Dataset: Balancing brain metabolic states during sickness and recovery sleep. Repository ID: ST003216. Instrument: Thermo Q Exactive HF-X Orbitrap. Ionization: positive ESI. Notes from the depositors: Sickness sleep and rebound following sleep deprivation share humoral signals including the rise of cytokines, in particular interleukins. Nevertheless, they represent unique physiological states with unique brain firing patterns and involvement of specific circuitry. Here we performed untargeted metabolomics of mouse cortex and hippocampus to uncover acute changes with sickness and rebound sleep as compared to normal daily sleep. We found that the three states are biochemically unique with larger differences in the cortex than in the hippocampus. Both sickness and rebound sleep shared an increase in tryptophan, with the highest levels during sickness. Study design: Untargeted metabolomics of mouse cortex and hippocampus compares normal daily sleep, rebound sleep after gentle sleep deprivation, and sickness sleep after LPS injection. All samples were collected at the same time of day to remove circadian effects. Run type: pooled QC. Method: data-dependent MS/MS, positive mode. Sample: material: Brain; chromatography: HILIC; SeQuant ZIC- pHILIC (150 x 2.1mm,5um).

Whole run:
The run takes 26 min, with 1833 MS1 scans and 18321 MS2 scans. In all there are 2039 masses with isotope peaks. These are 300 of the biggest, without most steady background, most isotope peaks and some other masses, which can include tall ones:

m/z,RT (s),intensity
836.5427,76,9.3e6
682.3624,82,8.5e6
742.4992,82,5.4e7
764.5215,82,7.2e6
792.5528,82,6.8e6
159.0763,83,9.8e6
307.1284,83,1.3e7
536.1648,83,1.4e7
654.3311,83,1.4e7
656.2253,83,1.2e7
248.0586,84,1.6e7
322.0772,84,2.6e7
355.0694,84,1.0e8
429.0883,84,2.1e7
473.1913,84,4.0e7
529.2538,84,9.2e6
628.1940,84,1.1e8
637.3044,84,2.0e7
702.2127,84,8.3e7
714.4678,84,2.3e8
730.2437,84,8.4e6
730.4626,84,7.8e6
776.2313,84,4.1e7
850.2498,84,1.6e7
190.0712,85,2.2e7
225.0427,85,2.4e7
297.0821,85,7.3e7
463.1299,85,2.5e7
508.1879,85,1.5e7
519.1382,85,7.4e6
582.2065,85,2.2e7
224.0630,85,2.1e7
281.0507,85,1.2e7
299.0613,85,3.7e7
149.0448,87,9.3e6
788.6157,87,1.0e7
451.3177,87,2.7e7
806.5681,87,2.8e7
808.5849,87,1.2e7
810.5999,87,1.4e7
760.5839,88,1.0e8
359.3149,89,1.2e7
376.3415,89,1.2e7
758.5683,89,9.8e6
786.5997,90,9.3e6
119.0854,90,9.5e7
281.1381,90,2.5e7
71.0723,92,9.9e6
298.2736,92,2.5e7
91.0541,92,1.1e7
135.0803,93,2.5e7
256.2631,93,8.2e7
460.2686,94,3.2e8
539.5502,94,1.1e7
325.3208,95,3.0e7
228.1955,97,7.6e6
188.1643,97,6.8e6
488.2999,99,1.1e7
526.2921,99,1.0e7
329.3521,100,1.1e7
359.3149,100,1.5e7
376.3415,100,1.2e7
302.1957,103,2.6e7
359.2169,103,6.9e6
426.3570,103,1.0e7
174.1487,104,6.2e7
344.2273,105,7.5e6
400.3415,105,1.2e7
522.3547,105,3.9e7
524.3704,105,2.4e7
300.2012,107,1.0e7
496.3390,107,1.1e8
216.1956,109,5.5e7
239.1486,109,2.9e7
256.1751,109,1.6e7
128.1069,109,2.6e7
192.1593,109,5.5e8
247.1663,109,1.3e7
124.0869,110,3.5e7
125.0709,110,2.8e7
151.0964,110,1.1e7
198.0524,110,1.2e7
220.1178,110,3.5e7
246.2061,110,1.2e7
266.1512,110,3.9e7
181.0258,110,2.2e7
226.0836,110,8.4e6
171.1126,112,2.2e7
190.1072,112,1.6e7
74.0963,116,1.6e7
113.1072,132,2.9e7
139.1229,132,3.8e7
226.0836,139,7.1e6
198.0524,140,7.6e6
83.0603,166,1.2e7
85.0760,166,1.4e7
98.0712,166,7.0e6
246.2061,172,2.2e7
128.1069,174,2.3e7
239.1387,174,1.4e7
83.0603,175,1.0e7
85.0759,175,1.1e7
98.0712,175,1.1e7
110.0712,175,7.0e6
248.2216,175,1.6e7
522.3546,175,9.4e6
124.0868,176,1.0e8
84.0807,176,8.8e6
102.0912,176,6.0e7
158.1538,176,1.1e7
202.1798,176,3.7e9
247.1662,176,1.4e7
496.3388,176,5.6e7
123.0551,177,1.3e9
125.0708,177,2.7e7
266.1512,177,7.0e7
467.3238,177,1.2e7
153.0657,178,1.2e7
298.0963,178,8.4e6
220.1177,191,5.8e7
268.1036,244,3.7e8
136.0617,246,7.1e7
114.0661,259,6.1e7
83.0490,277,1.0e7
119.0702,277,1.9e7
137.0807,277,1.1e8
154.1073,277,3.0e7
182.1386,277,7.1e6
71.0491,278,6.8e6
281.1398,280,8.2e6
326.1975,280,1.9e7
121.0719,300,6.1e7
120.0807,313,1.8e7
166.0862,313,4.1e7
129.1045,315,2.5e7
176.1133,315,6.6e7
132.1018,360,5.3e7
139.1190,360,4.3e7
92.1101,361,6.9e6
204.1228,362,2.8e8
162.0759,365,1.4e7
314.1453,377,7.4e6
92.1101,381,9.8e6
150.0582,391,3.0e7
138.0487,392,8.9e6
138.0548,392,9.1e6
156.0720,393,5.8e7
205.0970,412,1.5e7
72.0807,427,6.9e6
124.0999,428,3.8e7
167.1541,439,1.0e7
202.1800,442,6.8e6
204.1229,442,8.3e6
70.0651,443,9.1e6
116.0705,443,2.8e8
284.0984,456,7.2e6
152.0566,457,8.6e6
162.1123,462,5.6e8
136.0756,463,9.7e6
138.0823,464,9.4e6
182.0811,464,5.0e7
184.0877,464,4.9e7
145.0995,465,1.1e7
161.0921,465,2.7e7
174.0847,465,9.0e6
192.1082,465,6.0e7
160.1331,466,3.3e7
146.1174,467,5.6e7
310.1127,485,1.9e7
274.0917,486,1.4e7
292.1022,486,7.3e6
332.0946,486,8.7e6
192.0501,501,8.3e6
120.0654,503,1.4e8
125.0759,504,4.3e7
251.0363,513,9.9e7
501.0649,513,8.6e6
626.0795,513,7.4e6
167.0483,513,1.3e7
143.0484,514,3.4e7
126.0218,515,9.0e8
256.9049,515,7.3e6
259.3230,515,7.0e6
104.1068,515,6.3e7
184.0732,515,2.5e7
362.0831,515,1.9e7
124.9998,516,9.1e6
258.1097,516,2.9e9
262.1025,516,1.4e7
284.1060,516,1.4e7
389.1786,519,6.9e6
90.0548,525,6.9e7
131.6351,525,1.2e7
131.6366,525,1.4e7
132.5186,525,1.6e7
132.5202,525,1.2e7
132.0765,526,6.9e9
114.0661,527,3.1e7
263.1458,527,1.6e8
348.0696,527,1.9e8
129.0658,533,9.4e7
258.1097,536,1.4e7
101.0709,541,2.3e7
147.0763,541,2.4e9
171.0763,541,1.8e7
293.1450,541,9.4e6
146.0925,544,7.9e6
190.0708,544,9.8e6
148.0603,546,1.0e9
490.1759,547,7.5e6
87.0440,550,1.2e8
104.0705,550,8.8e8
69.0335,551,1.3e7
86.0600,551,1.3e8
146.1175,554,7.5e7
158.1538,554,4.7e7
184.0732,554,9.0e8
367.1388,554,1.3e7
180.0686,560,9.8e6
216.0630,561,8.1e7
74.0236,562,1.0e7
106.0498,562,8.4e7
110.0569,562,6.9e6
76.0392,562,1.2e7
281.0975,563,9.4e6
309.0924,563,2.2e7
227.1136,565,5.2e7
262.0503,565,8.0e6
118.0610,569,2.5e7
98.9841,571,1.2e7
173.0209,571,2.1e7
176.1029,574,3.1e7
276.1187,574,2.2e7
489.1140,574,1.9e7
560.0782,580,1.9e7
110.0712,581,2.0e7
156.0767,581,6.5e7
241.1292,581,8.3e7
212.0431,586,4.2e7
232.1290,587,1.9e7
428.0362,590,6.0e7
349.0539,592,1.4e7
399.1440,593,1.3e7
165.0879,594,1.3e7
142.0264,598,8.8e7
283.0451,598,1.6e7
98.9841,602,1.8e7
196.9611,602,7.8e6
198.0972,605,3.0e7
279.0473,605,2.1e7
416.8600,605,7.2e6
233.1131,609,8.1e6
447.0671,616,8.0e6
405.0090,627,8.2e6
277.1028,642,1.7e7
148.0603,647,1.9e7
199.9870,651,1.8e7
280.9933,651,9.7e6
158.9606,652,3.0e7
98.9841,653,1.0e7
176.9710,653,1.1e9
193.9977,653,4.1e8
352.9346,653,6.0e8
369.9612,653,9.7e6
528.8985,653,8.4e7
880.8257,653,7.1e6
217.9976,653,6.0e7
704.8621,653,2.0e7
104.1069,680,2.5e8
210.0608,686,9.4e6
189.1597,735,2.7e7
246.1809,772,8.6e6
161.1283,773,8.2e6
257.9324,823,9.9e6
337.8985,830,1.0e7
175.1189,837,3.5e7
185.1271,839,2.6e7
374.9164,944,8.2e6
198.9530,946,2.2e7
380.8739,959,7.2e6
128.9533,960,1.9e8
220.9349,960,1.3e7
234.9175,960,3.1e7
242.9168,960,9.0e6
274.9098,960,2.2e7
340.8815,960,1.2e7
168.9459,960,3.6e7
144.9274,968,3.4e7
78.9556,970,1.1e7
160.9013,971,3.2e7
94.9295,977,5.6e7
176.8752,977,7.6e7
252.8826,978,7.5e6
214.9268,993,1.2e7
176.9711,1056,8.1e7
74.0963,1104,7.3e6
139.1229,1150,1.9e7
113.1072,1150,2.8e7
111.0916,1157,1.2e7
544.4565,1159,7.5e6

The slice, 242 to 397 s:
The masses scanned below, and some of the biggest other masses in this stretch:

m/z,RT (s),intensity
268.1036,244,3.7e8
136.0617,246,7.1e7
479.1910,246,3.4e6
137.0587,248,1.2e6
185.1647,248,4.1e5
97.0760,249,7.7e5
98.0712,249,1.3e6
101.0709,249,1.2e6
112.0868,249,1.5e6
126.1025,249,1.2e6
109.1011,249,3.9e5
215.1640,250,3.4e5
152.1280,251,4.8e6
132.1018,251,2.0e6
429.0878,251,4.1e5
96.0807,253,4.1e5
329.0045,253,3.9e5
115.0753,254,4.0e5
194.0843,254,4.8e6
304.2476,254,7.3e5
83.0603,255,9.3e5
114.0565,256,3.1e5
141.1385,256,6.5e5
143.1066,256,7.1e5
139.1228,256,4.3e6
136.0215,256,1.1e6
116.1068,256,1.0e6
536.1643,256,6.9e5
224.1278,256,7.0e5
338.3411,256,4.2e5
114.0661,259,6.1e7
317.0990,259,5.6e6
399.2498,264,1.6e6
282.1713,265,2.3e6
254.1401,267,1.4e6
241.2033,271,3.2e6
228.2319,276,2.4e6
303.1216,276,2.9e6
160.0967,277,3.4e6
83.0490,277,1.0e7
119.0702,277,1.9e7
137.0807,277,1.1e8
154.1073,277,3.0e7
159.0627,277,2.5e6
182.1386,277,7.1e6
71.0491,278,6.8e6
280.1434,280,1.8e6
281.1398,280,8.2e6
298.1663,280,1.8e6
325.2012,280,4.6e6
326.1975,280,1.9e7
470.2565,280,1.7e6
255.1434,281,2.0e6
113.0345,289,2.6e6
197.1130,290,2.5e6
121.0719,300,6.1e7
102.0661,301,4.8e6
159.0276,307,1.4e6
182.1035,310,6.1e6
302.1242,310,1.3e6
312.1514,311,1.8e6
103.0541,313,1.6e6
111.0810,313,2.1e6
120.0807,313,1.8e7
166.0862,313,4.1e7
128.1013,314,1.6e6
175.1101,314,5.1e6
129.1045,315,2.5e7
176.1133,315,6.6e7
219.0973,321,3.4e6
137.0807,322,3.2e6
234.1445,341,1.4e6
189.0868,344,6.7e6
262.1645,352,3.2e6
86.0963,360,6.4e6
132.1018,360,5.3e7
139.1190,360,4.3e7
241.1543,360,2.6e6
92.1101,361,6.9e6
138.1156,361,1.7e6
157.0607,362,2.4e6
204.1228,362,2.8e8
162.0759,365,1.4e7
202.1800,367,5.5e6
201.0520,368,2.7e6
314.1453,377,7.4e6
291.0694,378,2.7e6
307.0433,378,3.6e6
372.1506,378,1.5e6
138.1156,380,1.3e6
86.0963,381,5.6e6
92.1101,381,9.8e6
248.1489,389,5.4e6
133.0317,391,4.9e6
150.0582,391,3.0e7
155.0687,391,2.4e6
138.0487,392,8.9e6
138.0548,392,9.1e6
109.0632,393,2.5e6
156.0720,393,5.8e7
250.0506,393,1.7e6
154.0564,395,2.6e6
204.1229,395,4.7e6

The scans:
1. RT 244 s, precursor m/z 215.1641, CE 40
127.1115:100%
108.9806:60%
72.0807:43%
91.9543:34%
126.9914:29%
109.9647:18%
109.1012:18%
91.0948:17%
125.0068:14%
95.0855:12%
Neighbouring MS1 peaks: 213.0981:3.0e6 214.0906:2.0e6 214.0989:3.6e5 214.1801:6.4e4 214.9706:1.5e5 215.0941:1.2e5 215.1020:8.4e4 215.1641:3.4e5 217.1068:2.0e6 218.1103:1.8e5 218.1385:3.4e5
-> Best ion formula, uncertain: C12H23O3+. The call may need more than this one scan. The spectrum may be mixed.

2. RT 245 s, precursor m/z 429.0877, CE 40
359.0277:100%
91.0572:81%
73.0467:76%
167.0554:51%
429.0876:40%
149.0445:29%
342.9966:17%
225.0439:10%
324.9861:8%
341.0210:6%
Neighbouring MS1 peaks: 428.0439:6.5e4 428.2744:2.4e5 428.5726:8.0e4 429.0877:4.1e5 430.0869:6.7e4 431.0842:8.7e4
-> Reads as siloxane background ion. Confidence 0.95.

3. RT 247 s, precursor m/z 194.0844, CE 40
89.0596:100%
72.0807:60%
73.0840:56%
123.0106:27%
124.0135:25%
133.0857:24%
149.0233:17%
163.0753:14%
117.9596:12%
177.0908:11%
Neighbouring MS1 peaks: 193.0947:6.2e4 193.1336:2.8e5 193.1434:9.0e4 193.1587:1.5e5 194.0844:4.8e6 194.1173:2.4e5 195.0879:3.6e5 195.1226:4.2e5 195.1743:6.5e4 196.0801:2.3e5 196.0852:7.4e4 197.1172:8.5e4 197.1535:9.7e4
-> Fragments: 89.0596 C4H9O2+, 72.0807 C4H10N+. Best ion formula, uncertain: C7H16NO3S+. Confidence 0.73.

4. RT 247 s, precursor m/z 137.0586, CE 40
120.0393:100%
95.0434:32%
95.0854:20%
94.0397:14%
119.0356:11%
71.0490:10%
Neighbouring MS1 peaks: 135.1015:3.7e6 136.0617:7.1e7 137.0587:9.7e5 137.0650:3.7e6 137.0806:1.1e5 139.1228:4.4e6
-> By mass alone: 94.0397 C4H4N3+, 71.0490 C4H7O+. Formula: undetermined. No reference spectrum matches. The spectrum may be mixed.

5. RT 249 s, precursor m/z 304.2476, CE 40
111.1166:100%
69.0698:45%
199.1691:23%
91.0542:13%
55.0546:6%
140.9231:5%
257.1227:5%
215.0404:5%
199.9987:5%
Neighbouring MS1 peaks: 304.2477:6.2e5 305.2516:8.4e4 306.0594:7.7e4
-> Peaks explained: 111.1166 C8H15+, 69.0698 C5H9+. The ion is C16H34NO4+. Confidence 1.00. Likely class: Carboxylic acids and derivatives.

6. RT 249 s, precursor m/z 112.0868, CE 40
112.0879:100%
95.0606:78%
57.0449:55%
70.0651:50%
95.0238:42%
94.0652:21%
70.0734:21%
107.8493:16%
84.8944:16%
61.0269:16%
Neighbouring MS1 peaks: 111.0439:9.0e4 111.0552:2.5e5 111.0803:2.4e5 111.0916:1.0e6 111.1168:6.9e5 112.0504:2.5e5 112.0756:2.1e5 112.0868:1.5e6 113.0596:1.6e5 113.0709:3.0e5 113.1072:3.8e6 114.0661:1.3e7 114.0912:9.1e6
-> Precursor loses NH3 to 95.0606. Peaks explained: 95.0606 C5H7N2+, 70.0651 C4H8N+, 57.0449 C2H5N2+. C5H10N3+; most likely C5H9N3 as [M+H]+. No structure assigned. Confidence 0.74.
Chance of each structure for C5H9N3 [M+H]+:
  Betazole, NCCc1ccn[nH]1: 14%
  not listed: 86%

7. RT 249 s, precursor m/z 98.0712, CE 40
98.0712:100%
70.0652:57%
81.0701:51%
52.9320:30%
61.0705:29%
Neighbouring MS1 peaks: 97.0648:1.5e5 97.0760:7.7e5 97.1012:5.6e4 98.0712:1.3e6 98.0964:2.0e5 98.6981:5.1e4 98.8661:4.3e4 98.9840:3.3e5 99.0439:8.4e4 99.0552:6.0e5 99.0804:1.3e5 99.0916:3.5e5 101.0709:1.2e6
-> C4H8N3+; most likely C4H7N3 as [M+H]+. No structure assigned.

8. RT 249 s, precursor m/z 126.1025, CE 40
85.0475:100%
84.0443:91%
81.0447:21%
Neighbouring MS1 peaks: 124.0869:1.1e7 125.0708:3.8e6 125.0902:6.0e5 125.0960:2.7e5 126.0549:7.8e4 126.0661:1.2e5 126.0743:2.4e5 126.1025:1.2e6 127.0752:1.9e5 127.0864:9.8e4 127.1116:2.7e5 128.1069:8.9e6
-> Precursor loses C2H7N to 81.0447. C6H12N3+; most likely C6H11N3 as [M+H]+. No structure assigned.

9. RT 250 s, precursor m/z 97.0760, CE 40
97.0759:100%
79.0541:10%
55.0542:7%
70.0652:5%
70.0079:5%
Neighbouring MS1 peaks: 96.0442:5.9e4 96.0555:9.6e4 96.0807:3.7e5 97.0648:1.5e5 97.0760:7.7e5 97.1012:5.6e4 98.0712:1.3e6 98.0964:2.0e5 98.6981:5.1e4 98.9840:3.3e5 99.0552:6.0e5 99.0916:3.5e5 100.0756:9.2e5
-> Precursor loses HCN to 70.0652. Fragment formulas: 70.0652 C4H8N+, 55.0542 C4H7+. C5H9N2+; most likely C5H8N2 as [M+H]+. No structure assigned.

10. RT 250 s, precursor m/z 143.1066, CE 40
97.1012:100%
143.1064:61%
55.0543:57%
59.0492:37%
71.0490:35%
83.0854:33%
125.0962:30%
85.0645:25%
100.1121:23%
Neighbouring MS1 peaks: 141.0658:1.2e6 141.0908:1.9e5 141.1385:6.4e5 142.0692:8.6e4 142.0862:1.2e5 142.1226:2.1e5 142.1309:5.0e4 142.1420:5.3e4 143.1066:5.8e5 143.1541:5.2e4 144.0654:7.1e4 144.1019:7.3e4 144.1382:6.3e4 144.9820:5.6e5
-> C8H15O2+; most likely C8H14O2 as [M+H]+. No structure assigned. Confidence 0.72.

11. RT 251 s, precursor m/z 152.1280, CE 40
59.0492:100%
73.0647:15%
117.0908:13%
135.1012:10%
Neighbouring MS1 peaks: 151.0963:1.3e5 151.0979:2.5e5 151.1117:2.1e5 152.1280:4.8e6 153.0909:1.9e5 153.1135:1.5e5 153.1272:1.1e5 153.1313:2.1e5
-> Fragment formulas: 73.0647 C4H9O+, 59.0492 C3H7O+. C6H18NO3+; most likely C6H14O3 as [M+NH4]+. No structure assigned. Confidence 0.98. Likely class: Organooxygen compounds.

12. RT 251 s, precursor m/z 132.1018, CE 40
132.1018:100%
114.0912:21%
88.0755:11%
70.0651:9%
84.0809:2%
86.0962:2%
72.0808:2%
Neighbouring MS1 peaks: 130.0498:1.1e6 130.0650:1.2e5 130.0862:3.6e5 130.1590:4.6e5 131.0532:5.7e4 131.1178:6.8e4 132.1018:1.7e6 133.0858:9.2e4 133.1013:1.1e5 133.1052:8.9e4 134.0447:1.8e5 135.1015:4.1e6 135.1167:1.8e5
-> Peaks explained: 114.0912 C6H12NO+, 88.0755 C4H10NO+, 84.0809 C5H10N+, 70.0651 C4H8N+. [M+H]+ of C6H13NO2. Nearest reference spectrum 4-(2-Hydroxyethyl)morpholine, OCCN1CCOCC1; the fit is partial, so an isomer is as likely.

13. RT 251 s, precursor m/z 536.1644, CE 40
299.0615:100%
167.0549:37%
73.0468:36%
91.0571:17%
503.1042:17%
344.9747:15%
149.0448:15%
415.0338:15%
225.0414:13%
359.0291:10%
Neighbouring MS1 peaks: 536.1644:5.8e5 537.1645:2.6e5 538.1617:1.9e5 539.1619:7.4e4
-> Reads as siloxane background ion. Confidence 0.95.

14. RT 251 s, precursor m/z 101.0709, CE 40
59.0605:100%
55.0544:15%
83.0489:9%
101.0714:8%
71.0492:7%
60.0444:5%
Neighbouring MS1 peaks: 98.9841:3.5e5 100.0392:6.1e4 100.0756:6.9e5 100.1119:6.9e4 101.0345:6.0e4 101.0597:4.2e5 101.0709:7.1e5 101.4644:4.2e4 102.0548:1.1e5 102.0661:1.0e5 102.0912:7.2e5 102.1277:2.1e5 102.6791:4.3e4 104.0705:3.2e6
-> Fragment formulas: 60.0444 C2H6NO+, 59.0605 C2H7N2+. C4H9N2O+; most likely C4H8N2O as [M+H]+. No structure assigned. Confidence 0.96.

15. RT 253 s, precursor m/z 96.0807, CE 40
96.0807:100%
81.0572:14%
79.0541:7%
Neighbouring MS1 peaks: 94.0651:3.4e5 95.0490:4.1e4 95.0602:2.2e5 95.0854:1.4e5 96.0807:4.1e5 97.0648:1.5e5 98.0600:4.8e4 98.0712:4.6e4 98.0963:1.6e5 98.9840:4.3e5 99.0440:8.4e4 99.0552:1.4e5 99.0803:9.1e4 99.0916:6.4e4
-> C6H10N+; most likely C6H9N as [M+H]+. No structure assigned. Confidence 0.92.
Chance of each structure for C6H9N [M+H]+:
  2,5-Dimethyl-1H-pyrrole, Cc1ccc(C)[nH]1: 29%
  2,4-dimethyl-1H-pyrrole, Cc1c[nH]c(C)c1: 8%
  2,3-dimethyl-1H-pyrrole, Cc1cc[nH]c1C: 3%
  not listed: 60%

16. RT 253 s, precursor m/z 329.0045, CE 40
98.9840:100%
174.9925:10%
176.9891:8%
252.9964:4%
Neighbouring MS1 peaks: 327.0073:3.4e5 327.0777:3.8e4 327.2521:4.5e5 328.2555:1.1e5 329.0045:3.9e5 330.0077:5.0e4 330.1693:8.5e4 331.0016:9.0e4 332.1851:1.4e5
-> Best ion formula, uncertain: C9H19Cl3O4P+. Confidence 0.68. Likely class: Organic phosphoric acids and derivatives. What was isolated is the M+2 isotope of that ion.

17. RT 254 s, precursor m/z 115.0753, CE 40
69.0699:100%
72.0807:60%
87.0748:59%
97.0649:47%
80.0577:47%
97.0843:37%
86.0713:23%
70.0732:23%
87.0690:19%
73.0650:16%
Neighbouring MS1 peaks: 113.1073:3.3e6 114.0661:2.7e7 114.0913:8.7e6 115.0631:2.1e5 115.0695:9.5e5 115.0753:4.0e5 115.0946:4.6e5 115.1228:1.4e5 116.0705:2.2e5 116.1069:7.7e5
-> Precursor loses H2O to 97.0649, CH2O2 to 69.0699. By mass alone: 97.0649 C6H9O+, 86.0713 C3H8N3+, 73.0650 C4H9O+, 69.0699 C5H9+. Formula: undetermined. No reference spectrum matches. The spectrum may be mixed.

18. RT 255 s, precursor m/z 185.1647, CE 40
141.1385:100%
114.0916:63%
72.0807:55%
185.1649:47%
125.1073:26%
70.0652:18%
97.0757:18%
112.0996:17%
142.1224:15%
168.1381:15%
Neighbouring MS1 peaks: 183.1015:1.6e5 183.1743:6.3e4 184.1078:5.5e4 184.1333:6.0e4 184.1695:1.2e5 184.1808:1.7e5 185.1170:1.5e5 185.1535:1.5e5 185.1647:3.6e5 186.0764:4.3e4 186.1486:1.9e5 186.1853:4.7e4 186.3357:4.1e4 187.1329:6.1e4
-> Peaks explained: 141.1385 C8H17N2+, 114.0916 C6H12NO+. The ion is C10H21N2O+. Confidence 0.95.

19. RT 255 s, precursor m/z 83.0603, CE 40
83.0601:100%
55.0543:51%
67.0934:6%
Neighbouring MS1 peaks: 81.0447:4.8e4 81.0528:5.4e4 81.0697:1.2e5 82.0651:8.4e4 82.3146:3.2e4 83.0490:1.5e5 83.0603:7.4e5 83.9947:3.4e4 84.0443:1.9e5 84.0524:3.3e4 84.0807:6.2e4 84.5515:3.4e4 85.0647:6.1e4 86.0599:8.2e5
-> The ion is C4H7N2+. A better scan would help confirm this.

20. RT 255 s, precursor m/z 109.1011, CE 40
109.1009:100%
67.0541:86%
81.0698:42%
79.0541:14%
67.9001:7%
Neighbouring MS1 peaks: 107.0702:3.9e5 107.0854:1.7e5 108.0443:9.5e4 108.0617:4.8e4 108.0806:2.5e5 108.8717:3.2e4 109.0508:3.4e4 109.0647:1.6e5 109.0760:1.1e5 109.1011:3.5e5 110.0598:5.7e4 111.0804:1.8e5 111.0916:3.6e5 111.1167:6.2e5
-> Peaks explained: 81.0698 C6H9+, 79.0541 C6H7+, 67.0541 C5H7+. The ion is C8H13+. Possibly formed in the source. Confidence 1.00.

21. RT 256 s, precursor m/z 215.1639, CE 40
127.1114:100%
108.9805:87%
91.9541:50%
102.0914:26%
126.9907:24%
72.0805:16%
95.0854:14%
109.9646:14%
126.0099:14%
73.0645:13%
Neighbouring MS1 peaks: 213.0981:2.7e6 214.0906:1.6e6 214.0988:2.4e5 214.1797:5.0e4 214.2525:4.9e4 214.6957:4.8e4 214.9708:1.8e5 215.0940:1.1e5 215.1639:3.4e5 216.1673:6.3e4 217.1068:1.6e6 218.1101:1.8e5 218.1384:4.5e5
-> Assigned ions: 127.1114 C8H15O+, 95.0854 C7H11+. Best ion formula, uncertain: C12H23O3+.

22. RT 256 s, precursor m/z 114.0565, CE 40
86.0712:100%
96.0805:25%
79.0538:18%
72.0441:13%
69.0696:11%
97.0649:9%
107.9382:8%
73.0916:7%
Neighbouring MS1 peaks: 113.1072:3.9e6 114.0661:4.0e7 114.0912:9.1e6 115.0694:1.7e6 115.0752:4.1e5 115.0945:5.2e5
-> By mass alone: 72.0441 C3H6NO+. Formula: undetermined. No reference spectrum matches. The spectrum may be mixed.

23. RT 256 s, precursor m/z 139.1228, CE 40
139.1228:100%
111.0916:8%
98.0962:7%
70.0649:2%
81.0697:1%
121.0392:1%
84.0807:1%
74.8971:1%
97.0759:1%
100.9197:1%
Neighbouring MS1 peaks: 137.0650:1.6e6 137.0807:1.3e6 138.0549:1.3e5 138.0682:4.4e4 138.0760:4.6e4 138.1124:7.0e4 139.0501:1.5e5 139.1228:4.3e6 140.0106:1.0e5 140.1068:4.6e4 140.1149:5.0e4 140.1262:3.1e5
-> Peaks explained: 111.0916 C6H11N2+, 98.0962 C6H12N+, 70.0649 C4H8N+. The ion is C8H15N2+. Confidence 1.00.

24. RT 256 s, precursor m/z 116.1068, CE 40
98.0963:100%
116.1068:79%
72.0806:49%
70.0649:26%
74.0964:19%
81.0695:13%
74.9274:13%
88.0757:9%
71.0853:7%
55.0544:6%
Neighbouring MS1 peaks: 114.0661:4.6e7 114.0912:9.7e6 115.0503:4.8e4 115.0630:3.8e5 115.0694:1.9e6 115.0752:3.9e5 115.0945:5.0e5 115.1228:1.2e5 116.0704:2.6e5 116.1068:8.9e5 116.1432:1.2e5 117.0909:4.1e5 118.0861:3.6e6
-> Fragments: 98.0963 C6H12N+, 74.0964 C4H12N+, 72.0806 C4H10N+, 70.0649 C4H8N+. The ion is C6H14NO+. Confidence 1.00.

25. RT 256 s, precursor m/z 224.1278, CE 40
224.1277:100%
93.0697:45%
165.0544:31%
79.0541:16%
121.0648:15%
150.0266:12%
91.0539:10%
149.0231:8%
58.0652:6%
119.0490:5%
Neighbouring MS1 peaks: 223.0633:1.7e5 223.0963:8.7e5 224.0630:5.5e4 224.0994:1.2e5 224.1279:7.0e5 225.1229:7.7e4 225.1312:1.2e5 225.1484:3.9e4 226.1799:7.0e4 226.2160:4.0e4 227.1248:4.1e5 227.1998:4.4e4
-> Fragments: 165.0544 C9H9O3+, 121.0648 C8H9O+, 93.0697 C7H9+, 91.0539 C7H7+, 79.0541 C6H7+, 58.0652 C3H8N+. The ion is C12H18NO3+. Confidence 1.00.
Chance of each structure for C12H18NO3 [M]+:
  tyrosine betaine, C[N+](C)(C)C(Cc1ccc(O)cc1)C(=O)O: 10%
  C[N+](C)(C)CC(OC(=O)O)c1ccccc1 (in silico): 5%
  not listed: 85%

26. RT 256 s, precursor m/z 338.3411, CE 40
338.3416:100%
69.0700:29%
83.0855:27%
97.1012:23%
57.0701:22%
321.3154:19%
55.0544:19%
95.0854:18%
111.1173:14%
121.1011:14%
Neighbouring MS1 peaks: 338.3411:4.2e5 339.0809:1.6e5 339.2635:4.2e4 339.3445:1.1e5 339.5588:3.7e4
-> Peaks explained: 97.1012 C7H13+, 83.0855 C6H11+, 69.0700 C5H9+, 57.0701 C4H9+. The ion is C22H44NO+. Confidence 1.00.

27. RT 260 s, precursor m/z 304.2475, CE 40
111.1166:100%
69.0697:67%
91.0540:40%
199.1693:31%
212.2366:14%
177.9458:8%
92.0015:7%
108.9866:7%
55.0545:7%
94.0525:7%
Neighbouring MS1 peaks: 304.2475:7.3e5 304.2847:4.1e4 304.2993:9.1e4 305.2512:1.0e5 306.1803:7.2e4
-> Assigned product ions: 111.1166 C8H15+, 69.0697 C5H9+. Tentatively 2,2,4-Trimethyl-1,3-pentadienol diisobutyrate, CC(C)C(=O)OCC(C)(C)C(OC(=O)C(C)C)C(C)C or a related isomer (C16H30O4, [M+NH4]+). Confidence 0.70. Likely class: Carboxylic acids and derivatives.
Chance of each structure for C16H30O4 [M+NH4]+:
  2,2,4-Trimethyl-1,3-pentadienol diisobutyrate, CC(C)C(=O)OCC(C)(C)C(OC(=O)C(C)C)C(C)C: 40%
  not listed: 60%

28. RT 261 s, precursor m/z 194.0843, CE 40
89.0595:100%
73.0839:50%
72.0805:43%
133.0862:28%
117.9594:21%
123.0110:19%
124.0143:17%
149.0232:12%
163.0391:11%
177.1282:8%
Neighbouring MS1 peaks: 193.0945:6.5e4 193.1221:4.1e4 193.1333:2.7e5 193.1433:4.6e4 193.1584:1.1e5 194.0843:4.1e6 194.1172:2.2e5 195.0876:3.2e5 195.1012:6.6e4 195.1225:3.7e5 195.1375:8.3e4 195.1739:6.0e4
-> Fragments: 133.0862 C6H13O3+, 123.0110 C3H7O3S+, 89.0595 C4H9O2+, 72.0805 C4H10N+. Best ion formula, uncertain: C7H16NO3S+. Confidence 0.73.

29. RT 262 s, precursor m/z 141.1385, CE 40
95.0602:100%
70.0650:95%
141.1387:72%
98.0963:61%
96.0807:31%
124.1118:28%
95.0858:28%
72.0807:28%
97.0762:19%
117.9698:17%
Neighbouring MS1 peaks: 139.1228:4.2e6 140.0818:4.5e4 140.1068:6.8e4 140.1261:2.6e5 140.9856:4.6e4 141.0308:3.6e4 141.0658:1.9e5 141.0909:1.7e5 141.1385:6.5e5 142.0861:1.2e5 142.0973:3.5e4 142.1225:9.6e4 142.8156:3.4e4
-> Precursor loses NH3 to 124.1118, C2H7N to 96.0807. Peaks explained: 98.0963 C6H12N+, 70.0650 C4H8N+. C8H17N2+; most likely C8H16N2 as [M+H]+. No structure assigned. Confidence 0.75.

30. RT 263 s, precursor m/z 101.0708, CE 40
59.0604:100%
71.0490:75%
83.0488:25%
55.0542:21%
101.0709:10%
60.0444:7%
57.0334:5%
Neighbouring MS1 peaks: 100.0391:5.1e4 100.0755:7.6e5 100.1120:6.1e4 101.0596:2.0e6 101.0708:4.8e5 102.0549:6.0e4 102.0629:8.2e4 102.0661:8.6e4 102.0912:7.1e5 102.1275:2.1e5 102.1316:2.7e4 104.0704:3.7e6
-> Precursor loses C2H2O to 59.0604. C4H9N2O+; most likely C4H8N2O as [M+H]+. No structure assigned. The spectrum may be mixed.

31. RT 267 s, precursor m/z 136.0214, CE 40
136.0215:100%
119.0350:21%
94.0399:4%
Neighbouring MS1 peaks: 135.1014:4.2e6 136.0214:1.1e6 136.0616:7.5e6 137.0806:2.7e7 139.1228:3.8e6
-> Best ion formula, uncertain: C7H6NS+. A better scan would help confirm this. The spectrum may be mixed.

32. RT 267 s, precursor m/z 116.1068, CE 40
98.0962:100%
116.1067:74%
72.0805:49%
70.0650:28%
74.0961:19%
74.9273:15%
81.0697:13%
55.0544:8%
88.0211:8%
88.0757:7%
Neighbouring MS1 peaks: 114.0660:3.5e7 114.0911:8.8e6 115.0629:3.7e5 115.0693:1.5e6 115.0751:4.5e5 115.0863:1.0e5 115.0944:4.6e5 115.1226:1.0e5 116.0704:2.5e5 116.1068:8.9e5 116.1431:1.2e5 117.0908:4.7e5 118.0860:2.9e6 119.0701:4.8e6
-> Fragments: 98.0962 C6H12N+, 72.0805 C4H10N+. The ion is C6H14NO+. Confidence 1.00.

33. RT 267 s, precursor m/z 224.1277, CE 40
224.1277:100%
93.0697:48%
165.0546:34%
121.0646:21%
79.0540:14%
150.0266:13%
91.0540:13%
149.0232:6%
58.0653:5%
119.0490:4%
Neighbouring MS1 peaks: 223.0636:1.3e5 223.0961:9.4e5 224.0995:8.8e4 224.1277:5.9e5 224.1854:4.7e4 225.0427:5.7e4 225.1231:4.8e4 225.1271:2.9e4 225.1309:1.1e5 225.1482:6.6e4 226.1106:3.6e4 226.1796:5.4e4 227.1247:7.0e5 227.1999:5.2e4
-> Assigned product ions: 165.0546 C9H9O3+, 121.0646 C8H9O+, 93.0697 C7H9+, 79.0540 C6H7+. The ion is C12H18NO3+. Confidence 1.00.
Chance of each structure for C12H18NO3 [M]+:
  tyrosine betaine, C[N+](C)(C)C(Cc1ccc(O)cc1)C(=O)O: 10%
  C[N+](C)(C)CC(OC(=O)O)c1ccccc1 (in silico): 5%
  not listed: 85%

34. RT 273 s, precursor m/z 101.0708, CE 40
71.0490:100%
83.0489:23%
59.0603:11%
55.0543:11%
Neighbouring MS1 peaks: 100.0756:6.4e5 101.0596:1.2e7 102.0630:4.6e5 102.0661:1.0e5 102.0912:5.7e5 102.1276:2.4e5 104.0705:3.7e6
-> C4H9N2O+; most likely C4H8N2O as [M+H]+. No structure assigned. The spectrum may be mixed.

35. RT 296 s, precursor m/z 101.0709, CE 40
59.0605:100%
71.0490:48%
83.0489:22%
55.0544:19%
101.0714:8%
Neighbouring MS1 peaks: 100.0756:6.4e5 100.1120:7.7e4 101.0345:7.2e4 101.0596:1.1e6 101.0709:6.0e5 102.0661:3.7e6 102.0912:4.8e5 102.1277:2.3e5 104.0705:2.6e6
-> C4H9N2O+; most likely C4H8N2O as [M+H]+. No structure assigned. Confidence 0.95.

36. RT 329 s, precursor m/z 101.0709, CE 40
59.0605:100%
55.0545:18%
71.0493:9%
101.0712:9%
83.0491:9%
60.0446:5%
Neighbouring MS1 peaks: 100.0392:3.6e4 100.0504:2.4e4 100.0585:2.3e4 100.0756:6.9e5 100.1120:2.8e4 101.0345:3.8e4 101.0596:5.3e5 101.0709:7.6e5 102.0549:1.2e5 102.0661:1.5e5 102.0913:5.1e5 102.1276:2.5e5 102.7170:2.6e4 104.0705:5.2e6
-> Peaks explained: 60.0446 C2H6NO+, 59.0605 C2H7N2+. C4H9N2O+; most likely C4H8N2O as [M+H]+. No structure assigned. Confidence 0.96.

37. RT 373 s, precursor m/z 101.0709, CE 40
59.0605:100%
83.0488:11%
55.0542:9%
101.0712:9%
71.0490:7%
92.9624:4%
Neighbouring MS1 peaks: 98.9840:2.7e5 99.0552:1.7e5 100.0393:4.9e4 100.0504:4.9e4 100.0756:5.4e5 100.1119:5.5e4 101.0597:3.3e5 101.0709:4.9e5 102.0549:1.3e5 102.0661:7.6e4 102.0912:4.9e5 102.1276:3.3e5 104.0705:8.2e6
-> C4H9N2O+; most likely C4H8N2O as [M+H]+. No structure assigned. Confidence 0.96.

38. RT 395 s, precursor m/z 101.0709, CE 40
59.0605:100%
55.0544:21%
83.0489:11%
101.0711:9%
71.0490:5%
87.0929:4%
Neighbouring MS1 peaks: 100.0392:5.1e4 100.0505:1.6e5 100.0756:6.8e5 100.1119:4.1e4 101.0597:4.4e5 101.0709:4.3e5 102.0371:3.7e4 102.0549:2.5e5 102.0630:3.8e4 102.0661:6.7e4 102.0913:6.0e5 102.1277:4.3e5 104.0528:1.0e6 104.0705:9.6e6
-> C4H9N2O+; most likely C4H8N2O as [M+H]+. No structure assigned. Confidence 0.97.

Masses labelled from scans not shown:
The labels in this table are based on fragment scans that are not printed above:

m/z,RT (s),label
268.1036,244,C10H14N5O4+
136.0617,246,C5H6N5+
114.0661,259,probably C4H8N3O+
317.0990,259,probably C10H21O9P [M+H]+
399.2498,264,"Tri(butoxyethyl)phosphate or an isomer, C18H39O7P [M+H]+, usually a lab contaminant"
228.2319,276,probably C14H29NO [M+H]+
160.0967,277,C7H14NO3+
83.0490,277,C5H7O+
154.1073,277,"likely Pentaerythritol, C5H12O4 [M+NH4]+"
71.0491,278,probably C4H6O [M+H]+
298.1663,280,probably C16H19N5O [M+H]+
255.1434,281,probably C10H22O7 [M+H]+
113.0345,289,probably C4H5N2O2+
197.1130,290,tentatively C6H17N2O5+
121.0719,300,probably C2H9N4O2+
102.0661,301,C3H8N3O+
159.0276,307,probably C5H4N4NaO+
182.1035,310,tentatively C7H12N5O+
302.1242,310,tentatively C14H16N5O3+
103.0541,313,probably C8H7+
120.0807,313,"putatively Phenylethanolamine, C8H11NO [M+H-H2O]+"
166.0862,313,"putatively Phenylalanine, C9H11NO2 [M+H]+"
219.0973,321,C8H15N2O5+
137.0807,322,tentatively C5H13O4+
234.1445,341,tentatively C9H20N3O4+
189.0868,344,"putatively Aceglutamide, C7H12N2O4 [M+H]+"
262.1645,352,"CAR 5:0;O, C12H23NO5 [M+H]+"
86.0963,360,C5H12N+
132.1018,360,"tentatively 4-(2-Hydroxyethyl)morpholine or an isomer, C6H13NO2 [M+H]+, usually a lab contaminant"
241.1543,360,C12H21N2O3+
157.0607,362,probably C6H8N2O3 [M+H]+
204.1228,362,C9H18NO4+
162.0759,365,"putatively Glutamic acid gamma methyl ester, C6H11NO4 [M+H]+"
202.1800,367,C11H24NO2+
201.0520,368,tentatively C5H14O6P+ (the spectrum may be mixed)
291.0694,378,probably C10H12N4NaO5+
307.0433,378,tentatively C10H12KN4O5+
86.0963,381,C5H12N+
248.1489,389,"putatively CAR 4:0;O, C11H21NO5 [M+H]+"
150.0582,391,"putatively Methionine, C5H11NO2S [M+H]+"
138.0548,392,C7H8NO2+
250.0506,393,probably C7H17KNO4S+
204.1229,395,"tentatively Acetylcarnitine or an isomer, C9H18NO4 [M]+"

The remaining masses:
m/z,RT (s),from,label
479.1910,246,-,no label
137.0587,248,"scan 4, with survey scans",probably an isotope peak of 136.0617
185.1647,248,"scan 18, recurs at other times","C10H21N2O+ (perhaps background, or a peak's tail)"
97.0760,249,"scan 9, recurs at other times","probably C5H8N2 [M+H]+ (perhaps background, or a peak's tail)"
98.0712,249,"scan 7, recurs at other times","probably C4H7N3 [M+H]+ (perhaps background, or a peak's tail)"
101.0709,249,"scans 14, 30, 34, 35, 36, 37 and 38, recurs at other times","probably C4H8N2O [M+H]+ (perhaps background, or a peak's tail)"
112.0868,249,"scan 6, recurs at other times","probably C5H9N3 [M+H]+ (perhaps background, or a peak's tail)"
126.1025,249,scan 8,probably C6H11N3 [M+H]+
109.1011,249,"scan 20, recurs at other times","C8H13+ (perhaps background, or a peak's tail)"
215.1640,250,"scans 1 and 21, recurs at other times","tentatively C12H23O3+ (the spectrum may be mixed) (perhaps background, or a peak's tail)"
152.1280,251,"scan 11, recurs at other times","probably C6H14O3 [M+NH4]+ (perhaps background, or a peak's tail)"
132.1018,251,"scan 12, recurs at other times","tentatively 4-(2-Hydroxyethyl)morpholine or an isomer, C6H13NO2 [M+H]+, usually a lab contaminant (perhaps background, or a peak's tail)"
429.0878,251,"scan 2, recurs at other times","probably a siloxane background ion (perhaps background, or a peak's tail)"
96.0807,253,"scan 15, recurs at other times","probably C6H9N [M+H]+ (perhaps background, or a peak's tail)"
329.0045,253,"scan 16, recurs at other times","perhaps an isotope peak of C9H19Cl3O4P+ (perhaps background, or a peak's tail)"
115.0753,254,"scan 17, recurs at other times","no label (perhaps background, or a peak's tail)"
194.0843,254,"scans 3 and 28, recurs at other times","tentatively C7H16NO3S+ (perhaps background, or a peak's tail)"
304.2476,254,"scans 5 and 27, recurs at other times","tentatively 2,2,4-Trimethyl-1,3-pentadienol diisobutyrate or an isomer, C16H30O4 [M+NH4]+, usually a lab contaminant (perhaps background, or a peak's tail)"
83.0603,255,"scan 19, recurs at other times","probably C4H7N2+ (perhaps background, or a peak's tail)"
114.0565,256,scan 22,no label
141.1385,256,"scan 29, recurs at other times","probably C8H16N2 [M+H]+ (perhaps background, or a peak's tail)"
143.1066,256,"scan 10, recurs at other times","probably C8H14O2 [M+H]+ (perhaps background, or a peak's tail)"
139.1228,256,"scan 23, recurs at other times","C8H15N2+ (perhaps background, or a peak's tail)"
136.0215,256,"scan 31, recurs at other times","tentatively C7H6NS+ (the spectrum may be mixed) (perhaps background, or a peak's tail)"
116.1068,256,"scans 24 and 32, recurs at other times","C6H14NO+ (perhaps background, or a peak's tail)"
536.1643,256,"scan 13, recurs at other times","probably a siloxane background ion (perhaps background, or a peak's tail)"
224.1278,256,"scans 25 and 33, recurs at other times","C12H18NO3+ (perhaps background, or a peak's tail)"
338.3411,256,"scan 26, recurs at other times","C22H44NO+ (perhaps background, or a peak's tail)"
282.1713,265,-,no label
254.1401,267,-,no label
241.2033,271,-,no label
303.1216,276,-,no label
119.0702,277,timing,probably [M+H-H2O]+ of the molecule that gives 154.1073 (likely Pentaerythritol)
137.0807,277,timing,probably [M+H]+ of the molecule that gives 154.1073 (likely Pentaerythritol)
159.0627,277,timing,probably [M+Na]+ of the molecule that gives 154.1073 (likely Pentaerythritol)
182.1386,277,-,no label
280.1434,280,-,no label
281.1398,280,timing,probably [M+H-NH3]+ of the molecule that gives 298.1663 (C16H19N5O)
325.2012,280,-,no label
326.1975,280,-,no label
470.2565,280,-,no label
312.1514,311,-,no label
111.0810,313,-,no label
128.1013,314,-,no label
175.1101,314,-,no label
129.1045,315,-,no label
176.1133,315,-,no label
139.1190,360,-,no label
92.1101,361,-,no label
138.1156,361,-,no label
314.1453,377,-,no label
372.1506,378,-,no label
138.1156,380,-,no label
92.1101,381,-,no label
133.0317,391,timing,probably [M+H-NH3]+ of the molecule that gives 150.0582 (putatively Methionine)
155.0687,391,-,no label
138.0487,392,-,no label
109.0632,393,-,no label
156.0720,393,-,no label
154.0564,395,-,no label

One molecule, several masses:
- At 277 s, 4 masses probably come from one molecule, likely Pentaerythritol (C5H12O4): 154.1073 [M+NH4]+, 137.0807 [M+H]+, 159.0627 [M+Na]+ and 119.0702 [M+H-H2O]+.
- At 280 s, 2 masses probably come from one molecule, C16H19N5O: 298.1663 [M+H]+ and 281.1398 [M+H-NH3]+.
- At 391 s, 2 masses probably come from one molecule, putatively Methionine (C5H11NO2S): 150.0582 [M+H]+ and 133.0317 [M+H-NH3]+.